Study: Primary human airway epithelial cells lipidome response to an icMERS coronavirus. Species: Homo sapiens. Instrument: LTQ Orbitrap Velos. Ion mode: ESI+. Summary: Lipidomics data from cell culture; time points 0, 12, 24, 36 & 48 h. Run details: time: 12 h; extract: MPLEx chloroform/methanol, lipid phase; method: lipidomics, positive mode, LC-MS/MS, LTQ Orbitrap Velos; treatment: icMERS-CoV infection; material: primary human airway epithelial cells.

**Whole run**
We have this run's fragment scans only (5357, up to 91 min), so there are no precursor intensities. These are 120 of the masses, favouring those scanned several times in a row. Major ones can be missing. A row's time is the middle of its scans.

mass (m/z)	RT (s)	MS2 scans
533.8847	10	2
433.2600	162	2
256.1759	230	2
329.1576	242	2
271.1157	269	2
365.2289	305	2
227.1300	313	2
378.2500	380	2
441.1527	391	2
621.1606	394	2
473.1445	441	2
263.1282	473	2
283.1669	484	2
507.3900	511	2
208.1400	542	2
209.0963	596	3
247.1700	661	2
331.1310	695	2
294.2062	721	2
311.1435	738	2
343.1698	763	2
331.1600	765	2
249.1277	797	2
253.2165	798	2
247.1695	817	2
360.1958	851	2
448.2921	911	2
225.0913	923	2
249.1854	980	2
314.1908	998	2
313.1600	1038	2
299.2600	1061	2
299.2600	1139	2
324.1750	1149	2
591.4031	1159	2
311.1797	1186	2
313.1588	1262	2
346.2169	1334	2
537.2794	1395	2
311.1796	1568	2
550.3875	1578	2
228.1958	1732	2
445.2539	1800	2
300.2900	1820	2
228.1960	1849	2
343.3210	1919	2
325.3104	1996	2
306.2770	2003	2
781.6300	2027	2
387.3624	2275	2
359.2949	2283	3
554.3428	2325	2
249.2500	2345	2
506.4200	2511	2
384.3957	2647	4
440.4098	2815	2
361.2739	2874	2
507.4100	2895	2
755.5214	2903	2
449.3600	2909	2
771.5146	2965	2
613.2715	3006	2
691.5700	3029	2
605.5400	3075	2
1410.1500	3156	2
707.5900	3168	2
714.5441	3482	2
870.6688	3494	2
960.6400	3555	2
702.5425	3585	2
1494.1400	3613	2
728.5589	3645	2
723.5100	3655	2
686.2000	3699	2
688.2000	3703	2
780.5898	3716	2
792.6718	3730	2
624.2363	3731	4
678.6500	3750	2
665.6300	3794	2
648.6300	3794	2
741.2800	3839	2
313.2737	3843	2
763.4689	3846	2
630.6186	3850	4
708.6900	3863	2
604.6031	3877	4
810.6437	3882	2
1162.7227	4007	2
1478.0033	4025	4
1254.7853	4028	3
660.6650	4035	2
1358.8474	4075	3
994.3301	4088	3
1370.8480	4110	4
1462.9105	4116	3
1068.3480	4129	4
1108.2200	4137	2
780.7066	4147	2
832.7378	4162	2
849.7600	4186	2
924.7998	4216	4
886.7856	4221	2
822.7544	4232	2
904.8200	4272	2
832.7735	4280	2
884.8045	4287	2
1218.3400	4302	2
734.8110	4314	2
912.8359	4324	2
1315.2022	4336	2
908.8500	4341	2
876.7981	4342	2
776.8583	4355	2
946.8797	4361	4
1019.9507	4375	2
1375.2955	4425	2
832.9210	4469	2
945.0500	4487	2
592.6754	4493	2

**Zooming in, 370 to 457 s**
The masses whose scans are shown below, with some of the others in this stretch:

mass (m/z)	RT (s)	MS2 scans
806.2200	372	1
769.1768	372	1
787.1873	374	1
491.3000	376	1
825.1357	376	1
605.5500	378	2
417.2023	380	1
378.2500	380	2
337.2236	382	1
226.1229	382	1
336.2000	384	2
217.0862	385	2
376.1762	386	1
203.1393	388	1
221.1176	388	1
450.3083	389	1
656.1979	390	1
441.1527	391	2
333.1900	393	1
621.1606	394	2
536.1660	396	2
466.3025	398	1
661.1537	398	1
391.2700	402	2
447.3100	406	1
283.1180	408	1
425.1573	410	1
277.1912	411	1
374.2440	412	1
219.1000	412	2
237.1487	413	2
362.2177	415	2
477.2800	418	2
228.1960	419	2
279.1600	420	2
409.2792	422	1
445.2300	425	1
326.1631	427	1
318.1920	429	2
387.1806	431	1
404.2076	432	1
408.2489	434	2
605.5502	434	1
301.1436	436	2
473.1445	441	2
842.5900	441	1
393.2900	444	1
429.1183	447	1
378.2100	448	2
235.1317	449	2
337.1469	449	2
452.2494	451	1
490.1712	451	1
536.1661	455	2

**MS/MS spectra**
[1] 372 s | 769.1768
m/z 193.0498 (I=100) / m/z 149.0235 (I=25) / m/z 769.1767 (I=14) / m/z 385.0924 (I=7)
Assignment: Tentative composition C40H33O16+. Confidence 0.69.
Assigned peaks:
  149.0235 C8H5O3+
  193.0498 C10H9O4+
  385.0924 C20H17O8+
  769.1767 C40H33O16+ precursor
Ranked candidates for C40H32O16 [M+H]+:
  O=C1OCCOC(=O)c2ccc(cc2)C(=O)OCCOC(=O)c2ccc(cc2)C(=O)OCCOC(=O)c2ccc(cc2)C(=O)OCCOC(=O)c2ccc1cc2 33%
  other 67%

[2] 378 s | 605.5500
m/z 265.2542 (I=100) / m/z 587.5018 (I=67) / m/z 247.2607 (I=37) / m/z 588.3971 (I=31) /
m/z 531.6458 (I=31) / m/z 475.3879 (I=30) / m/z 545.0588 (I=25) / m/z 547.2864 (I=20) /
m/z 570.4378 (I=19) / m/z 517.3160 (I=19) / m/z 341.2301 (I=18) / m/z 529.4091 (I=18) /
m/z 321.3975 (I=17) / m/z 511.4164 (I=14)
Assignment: Tentative composition C39H73O4+.

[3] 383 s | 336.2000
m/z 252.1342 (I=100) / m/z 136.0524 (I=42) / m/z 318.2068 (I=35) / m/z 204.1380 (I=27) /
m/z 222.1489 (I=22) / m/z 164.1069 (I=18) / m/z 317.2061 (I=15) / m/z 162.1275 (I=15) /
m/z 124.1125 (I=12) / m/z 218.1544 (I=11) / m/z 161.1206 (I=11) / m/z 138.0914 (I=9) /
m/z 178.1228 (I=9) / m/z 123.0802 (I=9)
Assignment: Low-mass fragments fit 162.1275 C11H16N+, 124.1125 C8H14N+. No confident formula. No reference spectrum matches.

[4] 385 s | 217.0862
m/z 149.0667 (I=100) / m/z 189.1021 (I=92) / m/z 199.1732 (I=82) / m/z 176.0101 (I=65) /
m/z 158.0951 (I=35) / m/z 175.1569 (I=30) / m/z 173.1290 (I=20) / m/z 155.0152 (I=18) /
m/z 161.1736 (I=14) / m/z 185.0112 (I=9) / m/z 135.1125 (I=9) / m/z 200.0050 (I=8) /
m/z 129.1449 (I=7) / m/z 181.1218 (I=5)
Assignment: Ion formula C13H13O3+; adduct and structure open. A better scan would help confirm this. Some main peaks are unassigned, so the spectrum may be mixed.

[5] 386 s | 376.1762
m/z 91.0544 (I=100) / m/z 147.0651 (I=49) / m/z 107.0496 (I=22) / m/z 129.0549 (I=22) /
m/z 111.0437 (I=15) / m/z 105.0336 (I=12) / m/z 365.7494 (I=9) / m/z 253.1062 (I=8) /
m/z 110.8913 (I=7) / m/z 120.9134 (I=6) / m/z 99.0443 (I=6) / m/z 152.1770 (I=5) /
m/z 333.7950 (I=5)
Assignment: Ion C20H26NO6+, likely [M+NH4]+ of C20H22O6; structure open. Confidence 0.81.
Assigned peaks:
  91.0544 C7H7+
  99.0443 C5H7O2+
  105.0336 C7H5O+
  107.0496 C7H7O+
  111.0437 C6H7O2+
  129.0549 C6H9O3+
  147.0651 C6H11O4+
  253.1062 C13H17O5+
Ranked candidates for C20H22O6 [M+NH4]+:
  OCC(O)C1OC(c2ccccc2)OC2COC(c3ccccc3)OC21 13%
  OC1COC(c2ccccc2)OC1C(O)C1COC(c2ccccc2)O1 8%
  OCC1OC(c2ccccc2)OC2C(CO)OC(c3ccccc3)OC12 8%
  OC(C1COC(c2ccccc2)O1)C(O)C1COC(c2ccccc2)O1 7%
  OC1COC(c2ccccc2)OC(C2COC(c3ccccc3)O2)C1O 5%
  other 59%

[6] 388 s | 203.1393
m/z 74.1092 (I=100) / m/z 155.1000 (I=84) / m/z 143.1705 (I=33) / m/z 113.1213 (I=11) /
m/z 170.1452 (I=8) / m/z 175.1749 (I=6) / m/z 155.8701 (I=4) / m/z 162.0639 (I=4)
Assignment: Tentative composition C9H19N2O3+. A better scan would help confirm this. Some main peaks are unassigned, so the spectrum may be mixed.

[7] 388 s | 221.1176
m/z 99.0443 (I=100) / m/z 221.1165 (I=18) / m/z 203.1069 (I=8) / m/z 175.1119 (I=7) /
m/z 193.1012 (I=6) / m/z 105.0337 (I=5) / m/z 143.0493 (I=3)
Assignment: Ion formula C13H17O3+; adduct and structure open. Confidence 1.00.
Assigned peaks:
  99.0443 C5H7O2+
  105.0337 C7H5O+
  175.1119 C12H15O+ (CH2O2 lost)
  203.1069 C13H15O2+ (H2O lost)
  221.1165 C13H17O3+ precursor

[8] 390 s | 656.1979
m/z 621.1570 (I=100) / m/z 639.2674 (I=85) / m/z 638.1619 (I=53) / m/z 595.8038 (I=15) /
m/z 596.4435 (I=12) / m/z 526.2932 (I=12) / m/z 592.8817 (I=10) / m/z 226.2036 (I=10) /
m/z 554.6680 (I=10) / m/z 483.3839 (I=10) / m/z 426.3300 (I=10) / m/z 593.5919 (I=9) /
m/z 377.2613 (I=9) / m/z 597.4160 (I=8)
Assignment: Tentative composition C32H34NO14+.

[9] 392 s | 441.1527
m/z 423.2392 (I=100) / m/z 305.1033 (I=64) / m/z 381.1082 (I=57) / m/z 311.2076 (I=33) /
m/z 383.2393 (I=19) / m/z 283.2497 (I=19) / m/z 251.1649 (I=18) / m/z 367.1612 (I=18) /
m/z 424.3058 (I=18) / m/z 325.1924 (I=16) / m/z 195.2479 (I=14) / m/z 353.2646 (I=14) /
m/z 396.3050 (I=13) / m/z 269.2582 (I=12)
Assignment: Tentative composition C22H26NaO8+.

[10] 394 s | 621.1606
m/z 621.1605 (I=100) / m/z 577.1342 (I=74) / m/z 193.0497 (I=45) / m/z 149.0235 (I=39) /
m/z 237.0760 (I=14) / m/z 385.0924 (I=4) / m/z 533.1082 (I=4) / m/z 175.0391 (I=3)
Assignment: Formula candidates: C32H29O13+ 0.67. The first would be C32H28O13 as [M+H]+. If C32H29O13+: fragment formulas: 577.1342 C30H25O12+, 533.1082 C28H21O11+, 385.0924 C20H17O8+, 237.0760 C12H13O5+, 193.0497 C10H9O4+, 149.0235 C8H5O3+. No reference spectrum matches.

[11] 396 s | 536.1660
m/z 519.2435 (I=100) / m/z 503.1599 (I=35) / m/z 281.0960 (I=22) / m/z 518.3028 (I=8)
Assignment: Reads as siloxane background ion. A better scan would help confirm this. Confidence 0.93.

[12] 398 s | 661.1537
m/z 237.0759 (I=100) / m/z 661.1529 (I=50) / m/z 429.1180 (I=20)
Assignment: Tentative composition C32H30NaO14+. Confidence 0.65. Likely class: Benzene and substituted derivatives.
Assigned peaks:
  237.0759 C12H13O5+
  661.1529 C32H30NaO14+ precursor
Ranked candidates for C32H30O14 [M+Na]+:
  O=C(OCCO)c1ccc(C(=O)OCCOC(=O)c2ccc(C(=O)OCCOC(=O)c3ccc(C(=O)OCCO)cc3)cc2)cc1 13%
  other 87%

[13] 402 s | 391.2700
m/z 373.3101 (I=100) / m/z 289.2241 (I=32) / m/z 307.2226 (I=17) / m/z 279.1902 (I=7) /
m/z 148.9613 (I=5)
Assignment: Ion formula C21H35N4O3+; adduct and structure open. A better scan would help confirm this. Some main peaks are unassigned, so the spectrum may be mixed.

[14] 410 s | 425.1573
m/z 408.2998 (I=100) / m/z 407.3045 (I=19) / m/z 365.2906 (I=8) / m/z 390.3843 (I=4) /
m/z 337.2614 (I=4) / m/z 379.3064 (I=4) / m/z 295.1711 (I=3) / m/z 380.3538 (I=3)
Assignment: Tentative composition C22H26NaO7+.

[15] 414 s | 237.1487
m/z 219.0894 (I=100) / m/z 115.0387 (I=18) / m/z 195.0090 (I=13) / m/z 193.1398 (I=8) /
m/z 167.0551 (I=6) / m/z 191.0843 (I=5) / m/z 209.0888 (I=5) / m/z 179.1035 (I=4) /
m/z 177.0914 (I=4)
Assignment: Ion formula C14H21O3+; adduct and structure open. A better scan would help confirm this. Some main peaks are unassigned, so the spectrum may be mixed.

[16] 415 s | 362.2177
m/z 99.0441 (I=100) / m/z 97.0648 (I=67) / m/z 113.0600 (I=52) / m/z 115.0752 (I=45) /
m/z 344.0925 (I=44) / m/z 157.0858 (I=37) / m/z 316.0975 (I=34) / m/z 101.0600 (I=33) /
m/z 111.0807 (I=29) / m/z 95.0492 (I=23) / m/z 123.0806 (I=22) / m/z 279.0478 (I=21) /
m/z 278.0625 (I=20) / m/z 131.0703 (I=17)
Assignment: Ion C17H32NO7+, likely [M+NH4]+ of C17H28O7; structure open. Confidence 0.76.
Assigned peaks:
  95.0492 C6H7O+
  97.0648 C6H9O+
  99.0441 C5H7O2+
  101.0600 C5H9O2+
  111.0807 C7H11O+
  113.0600 C6H9O2+
  115.0752 C6H11O2+
  123.0806 C8H11O+
  131.0703 C6H11O3+
  157.0858 C8H13O3+

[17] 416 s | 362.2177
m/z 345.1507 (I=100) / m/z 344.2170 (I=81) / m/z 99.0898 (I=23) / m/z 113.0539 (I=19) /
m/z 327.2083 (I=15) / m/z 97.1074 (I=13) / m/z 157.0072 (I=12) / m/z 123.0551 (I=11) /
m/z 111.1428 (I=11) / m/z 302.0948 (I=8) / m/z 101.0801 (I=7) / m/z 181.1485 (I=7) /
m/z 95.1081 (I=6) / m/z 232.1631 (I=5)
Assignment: Ion formula C17H32NO7+; adduct and structure open. A better scan would help confirm this. Some main peaks are unassigned, so the spectrum may be mixed.

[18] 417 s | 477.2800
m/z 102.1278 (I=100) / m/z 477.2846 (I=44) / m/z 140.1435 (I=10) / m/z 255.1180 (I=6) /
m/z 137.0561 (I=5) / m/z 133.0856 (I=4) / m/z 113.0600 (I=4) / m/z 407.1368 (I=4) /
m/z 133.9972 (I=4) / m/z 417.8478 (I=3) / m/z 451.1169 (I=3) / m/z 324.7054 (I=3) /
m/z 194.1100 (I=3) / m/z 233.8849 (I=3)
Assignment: Low-mass fragments fit 140.1435 C9H18N+, 102.1278 C6H16N+. Formula candidates: C22H41N2O9+ 0.26. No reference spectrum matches.

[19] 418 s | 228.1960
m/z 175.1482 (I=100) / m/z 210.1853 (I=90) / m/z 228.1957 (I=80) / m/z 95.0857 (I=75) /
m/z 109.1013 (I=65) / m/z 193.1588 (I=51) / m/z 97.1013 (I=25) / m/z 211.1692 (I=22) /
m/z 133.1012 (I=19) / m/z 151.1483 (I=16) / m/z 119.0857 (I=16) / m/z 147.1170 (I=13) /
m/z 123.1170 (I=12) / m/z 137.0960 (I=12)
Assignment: Ion formula C13H26NO2+; adduct and structure open. Confidence 1.00. Likely class: Fatty Acyls.
Assigned peaks:
  95.0857 C7H11+
  97.1013 C7H13+
  109.1013 C8H13+
  119.0857 C9H11+
  123.1170 C9H15+
  133.1012 C10H13+
  147.1170 C11H15+
  151.1483 C11H19+ (C2H7NO2 lost)
  175.1482 C13H19+ (2 H2O + NH3 lost)
  193.1588 C13H21O+ (H2O + NH3 lost)
  210.1853 C13H24NO+ (H2O lost)
  211.1692 C13H23O2+ (NH3 lost)
  228.1957 C13H26NO2+ precursor

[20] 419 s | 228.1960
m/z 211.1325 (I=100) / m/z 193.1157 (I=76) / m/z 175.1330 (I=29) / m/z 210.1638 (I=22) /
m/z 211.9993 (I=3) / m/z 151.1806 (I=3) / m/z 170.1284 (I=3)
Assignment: Ion formula C13H26NO2+; adduct and structure open. A better scan would help confirm this. Some main peaks are unassigned, so the spectrum may be mixed.

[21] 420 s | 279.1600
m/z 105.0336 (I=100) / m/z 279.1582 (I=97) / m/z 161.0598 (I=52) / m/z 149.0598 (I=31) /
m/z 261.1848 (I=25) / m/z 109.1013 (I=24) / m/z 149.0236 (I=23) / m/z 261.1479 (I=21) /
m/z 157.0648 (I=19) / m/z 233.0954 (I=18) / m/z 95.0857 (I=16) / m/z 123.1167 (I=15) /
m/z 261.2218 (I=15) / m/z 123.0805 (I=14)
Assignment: Formula candidates: C16H23O4+ 0.76. If C16H23O4+: fragment formulas: 261.1479 C16H21O3+, 161.0598 C10H9O2+, 149.0598 C9H9O2+, 149.0236 C8H5O3+, 123.1167 C9H15+, 123.0805 C8H11O+, 109.1013 C8H13+, 105.0336 C7H5O+, 95.0857 C7H11+. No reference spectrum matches.

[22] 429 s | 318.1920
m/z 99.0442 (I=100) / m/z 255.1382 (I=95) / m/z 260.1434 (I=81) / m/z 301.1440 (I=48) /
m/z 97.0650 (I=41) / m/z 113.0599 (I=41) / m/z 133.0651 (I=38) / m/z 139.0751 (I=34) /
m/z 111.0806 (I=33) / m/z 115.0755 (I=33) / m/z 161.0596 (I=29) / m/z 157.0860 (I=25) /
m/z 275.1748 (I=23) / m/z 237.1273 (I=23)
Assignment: Tentative composition C15H28NO6+. The call may need more than this one scan. Confidence 0.56.
Assigned peaks:
  97.0650 C6H9O+
  99.0442 C5H7O2+
  111.0806 C7H11O+
  113.0599 C6H9O2+
  115.0755 C6H11O2+
  133.0651 C9H9O+
  139.0751 C8H11O2+
  157.0860 C8H13O3+
  161.0596 C10H9O2+

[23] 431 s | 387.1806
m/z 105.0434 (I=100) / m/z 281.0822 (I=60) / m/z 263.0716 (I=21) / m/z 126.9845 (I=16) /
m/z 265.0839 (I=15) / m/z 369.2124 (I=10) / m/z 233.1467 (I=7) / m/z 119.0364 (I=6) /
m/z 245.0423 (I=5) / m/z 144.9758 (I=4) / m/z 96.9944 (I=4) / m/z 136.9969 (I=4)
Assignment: Tentative composition C22H27O6+. A better scan would help confirm this. Some main peaks are unassigned, so the spectrum may be mixed.

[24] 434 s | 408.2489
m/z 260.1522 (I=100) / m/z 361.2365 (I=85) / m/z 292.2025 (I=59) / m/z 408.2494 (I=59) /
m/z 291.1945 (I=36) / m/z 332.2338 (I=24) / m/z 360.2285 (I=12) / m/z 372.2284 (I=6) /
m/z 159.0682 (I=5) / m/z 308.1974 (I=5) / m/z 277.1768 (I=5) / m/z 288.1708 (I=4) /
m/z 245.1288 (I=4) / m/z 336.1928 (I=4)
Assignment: Formula candidates: C21H34N3O5+ 0.81. The first would be C21H33N3O5 as [M+H]+. If C21H34N3O5+: assigned product ions: 372.2284 C21H30N3O3+, 360.2285 C20H30N3O3+, 332.2338 C19H30N3O2+, 308.1974 C16H26N3O3+, 292.2025 C16H26N3O2+, 288.1708 C16H22N3O2+, 277.1768 C12H25N2O5+. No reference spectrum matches.

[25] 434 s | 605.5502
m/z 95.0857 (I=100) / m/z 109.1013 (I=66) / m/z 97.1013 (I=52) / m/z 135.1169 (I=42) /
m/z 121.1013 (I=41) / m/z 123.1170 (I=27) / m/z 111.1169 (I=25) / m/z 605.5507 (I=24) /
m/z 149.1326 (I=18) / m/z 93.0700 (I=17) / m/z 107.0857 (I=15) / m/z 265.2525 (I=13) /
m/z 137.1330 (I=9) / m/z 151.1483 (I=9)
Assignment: Ion C39H73O4+, likely [M+H-H2O]+ of C39H74O5; structure open. Confidence 0.94. Likely class: Glycerolipids.
Assigned peaks:
  93.0700 C7H9+
  95.0857 C7H11+
  97.1013 C7H13+
  107.0857 C8H11+
  109.1013 C8H13+
  111.1169 C8H15+
  121.1013 C9H13+
  123.1170 C9H15+
  135.1169 C10H15+
  137.1330 C10H17+
  149.1326 C11H17+
  151.1483 C11H19+
  265.2525 C18H33O+
  605.5507 C39H73O4+ precursor

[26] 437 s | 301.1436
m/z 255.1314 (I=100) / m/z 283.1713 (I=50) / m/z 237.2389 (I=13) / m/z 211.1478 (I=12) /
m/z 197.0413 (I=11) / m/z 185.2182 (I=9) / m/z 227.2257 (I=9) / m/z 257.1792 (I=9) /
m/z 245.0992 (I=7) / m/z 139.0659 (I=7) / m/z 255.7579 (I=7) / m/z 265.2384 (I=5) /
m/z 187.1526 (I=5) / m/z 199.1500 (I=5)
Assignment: Ion formula C18H21O4+; adduct and structure open. A better scan would help confirm this. Some main peaks are unassigned, so the spectrum may be mixed.

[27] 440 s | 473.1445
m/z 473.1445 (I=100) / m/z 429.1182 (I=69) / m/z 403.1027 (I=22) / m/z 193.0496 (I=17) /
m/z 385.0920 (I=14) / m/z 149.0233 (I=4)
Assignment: Tentatively O=C1OCCOCCOC(=O)c2cccc(c2)C(=O)OCCOCCOC(=O)c2cccc1c2 or a related isomer (C24H24O10, [M+H]+). Confidence 0.52.
Assigned peaks:
  149.0233 C8H5O3+
  193.0496 C10H9O4+
  385.0920 C20H17O8+ (C4H8O2 lost)
  403.1027 C20H19O9+ (C4H6O lost)
  429.1182 C22H21O9+ (C2H4O lost)
  473.1445 C24H25O10+ precursor

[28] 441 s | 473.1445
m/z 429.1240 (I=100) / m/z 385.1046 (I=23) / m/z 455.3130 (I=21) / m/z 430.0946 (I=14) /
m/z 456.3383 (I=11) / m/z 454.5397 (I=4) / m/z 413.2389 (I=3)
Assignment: Tentative composition C24H25O10+. A better scan would help confirm this.

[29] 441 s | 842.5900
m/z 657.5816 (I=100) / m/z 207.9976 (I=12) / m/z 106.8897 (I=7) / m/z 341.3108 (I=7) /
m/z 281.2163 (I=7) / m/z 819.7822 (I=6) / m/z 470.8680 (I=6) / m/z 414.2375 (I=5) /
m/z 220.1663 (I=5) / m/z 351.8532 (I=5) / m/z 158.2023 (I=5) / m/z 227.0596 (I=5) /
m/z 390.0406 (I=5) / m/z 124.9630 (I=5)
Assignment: phosphatidylserine; PS 40:3; C46H84NO10P; [M+H]+.
Assigned peaks:
  124.9630 CH2O5P+
  657.5816 C43H77O4+

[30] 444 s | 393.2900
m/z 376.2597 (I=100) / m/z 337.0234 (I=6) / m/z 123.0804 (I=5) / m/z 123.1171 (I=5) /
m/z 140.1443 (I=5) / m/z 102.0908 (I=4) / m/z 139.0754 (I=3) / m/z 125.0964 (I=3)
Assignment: Tentative composition C26H37N2O+.

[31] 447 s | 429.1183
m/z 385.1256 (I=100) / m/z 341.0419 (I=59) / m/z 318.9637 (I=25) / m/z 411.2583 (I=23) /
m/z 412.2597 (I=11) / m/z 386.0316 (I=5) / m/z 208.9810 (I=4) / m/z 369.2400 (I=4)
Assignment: Ion formula C22H21O9+; adduct and structure open. A better scan would help confirm this.

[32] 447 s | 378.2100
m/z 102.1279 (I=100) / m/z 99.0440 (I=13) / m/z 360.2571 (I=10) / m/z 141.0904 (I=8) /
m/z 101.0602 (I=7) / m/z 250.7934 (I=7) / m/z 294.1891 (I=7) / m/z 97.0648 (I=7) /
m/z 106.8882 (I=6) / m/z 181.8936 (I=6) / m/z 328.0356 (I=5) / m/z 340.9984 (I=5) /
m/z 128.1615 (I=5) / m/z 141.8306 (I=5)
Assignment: Formula candidates: C21H32NO3S+ 0.54. The first would be C21H31NO3S as [M+H]+. If C21H32NO3S+: fragments: 294.1891 C17H28NOS+, 141.0904 C8H13O2+, 102.1279 C6H16N+, 101.0602 C5H9O2+, 99.0440 C5H7O2+, 97.0648 C6H9O+. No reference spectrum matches.

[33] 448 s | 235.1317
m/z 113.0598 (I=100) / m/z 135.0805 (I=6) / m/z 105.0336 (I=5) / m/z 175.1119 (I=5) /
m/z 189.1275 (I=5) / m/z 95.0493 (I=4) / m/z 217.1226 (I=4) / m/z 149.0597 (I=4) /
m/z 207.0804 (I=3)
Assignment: Formula candidates: C14H19O3+ 0.89. If C14H19O3+: assigned product ions: 217.1226 C14H17O2+, 189.1275 C13H17O+, 175.1119 C12H15O+, 135.0805 C9H11O+, 113.0598 C6H9O2+, 105.0336 C7H5O+, 95.0493 C6H7O+. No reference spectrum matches. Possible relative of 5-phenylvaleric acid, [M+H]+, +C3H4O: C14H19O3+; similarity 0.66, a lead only.

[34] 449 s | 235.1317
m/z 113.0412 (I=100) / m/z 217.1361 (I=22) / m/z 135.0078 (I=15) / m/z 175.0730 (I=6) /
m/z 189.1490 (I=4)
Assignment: Ion formula C14H19O3+; adduct and structure open. A better scan would help confirm this. Some main peaks are unassigned, so the spectrum may be mixed.

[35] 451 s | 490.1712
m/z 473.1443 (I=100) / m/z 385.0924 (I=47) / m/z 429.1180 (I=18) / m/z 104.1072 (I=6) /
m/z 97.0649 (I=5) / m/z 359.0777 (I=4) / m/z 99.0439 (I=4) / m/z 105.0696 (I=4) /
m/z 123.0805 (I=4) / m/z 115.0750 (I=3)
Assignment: Ion C24H28NO10+, likely [M+NH4]+ of C24H24O10; structure open. Confidence 0.86.
Assigned peaks:
  97.0649 C6H9O+
  385.0924 C20H17O8+
  429.1180 C22H21O9+ (C2H7NO lost)
  473.1443 C24H25O10+ (NH3 lost)
Ranked candidates for C24H24O10 [M+NH4]+:
  O=C1OCCOCCOC(=O)c2ccc(cc2)C(=O)OCCOCCOC(=O)c2ccc1cc2 13%
  O=C1OCCOCCOCCOC(=O)c2ccc(cc2)C(=O)OCCOC(=O)c2ccc1cc2 (in silico) 3%
  other 84%

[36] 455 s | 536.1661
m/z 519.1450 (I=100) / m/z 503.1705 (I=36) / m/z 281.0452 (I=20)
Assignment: Reads as siloxane background ion. A better scan would help confirm this. Confidence 0.93.

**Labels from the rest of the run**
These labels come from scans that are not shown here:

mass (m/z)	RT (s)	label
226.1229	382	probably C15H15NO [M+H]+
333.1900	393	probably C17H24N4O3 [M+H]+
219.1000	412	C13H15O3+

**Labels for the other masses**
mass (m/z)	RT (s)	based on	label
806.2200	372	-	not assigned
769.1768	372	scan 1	tentatively C40H33O16+
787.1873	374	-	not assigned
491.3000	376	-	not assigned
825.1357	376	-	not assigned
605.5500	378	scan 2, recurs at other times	tentatively C39H73O4+ (perhaps background, or a peak's tail)
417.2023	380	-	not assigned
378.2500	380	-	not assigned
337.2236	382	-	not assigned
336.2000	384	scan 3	not assigned
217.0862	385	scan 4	probably C13H13O3+ (the spectrum may be mixed)
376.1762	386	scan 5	probably C20H22O6 [M+NH4]+
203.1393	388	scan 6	tentatively C9H19N2O3+ (the spectrum may be mixed)
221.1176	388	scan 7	C13H17O3+
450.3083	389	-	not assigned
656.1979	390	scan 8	tentatively C32H34NO14+
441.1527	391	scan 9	tentatively C22H26NaO8+
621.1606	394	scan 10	not assigned
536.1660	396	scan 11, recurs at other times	probably a siloxane background ion (perhaps background, or a peak's tail)
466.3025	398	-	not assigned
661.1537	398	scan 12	tentatively C32H30NaO14+
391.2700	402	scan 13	probably C21H35N4O3+ (the spectrum may be mixed)
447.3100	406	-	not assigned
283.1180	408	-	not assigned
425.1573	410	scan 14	tentatively C22H26NaO7+
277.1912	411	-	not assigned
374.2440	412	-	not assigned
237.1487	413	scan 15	probably C14H21O3+ (the spectrum may be mixed)
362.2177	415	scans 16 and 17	probably C17H28O7 [M+NH4]+
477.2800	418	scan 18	not assigned
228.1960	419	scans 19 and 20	C13H26NO2+
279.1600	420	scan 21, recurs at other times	not assigned (perhaps background, or a peak's tail)
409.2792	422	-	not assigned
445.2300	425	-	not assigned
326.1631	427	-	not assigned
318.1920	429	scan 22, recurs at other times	tentatively C15H28NO6+ (perhaps background, or a peak's tail)
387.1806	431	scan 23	tentatively C22H27O6+ (the spectrum may be mixed)
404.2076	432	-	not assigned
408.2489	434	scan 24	not assigned
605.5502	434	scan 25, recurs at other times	probably C39H74O5 [M+H-H2O]+ (perhaps background, or a peak's tail)
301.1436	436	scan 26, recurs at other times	probably C18H21O4+ (the spectrum may be mixed) (perhaps background, or a peak's tail)
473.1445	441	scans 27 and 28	tentatively O=C1OCCOCCOC(=O)c2cccc(c2)C(=O)OCCOCCOC(=O)c2cccc1c2 or an isomer, C24H24O10 [M+H]+, usually a lab contaminant
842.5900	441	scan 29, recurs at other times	PS 40:3, C46H84NO10P [M+H]+ (perhaps background, or a peak's tail)
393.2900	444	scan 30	tentatively C26H37N2O+
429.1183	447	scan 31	probably C22H21O9+
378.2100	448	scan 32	not assigned
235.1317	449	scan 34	probably C14H19O3+ (the spectrum may be mixed)
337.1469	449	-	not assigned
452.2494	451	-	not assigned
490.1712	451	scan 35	probably C24H24O10 [M+NH4]+
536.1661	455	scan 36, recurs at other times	probably a siloxane background ion (perhaps background, or a peak's tail)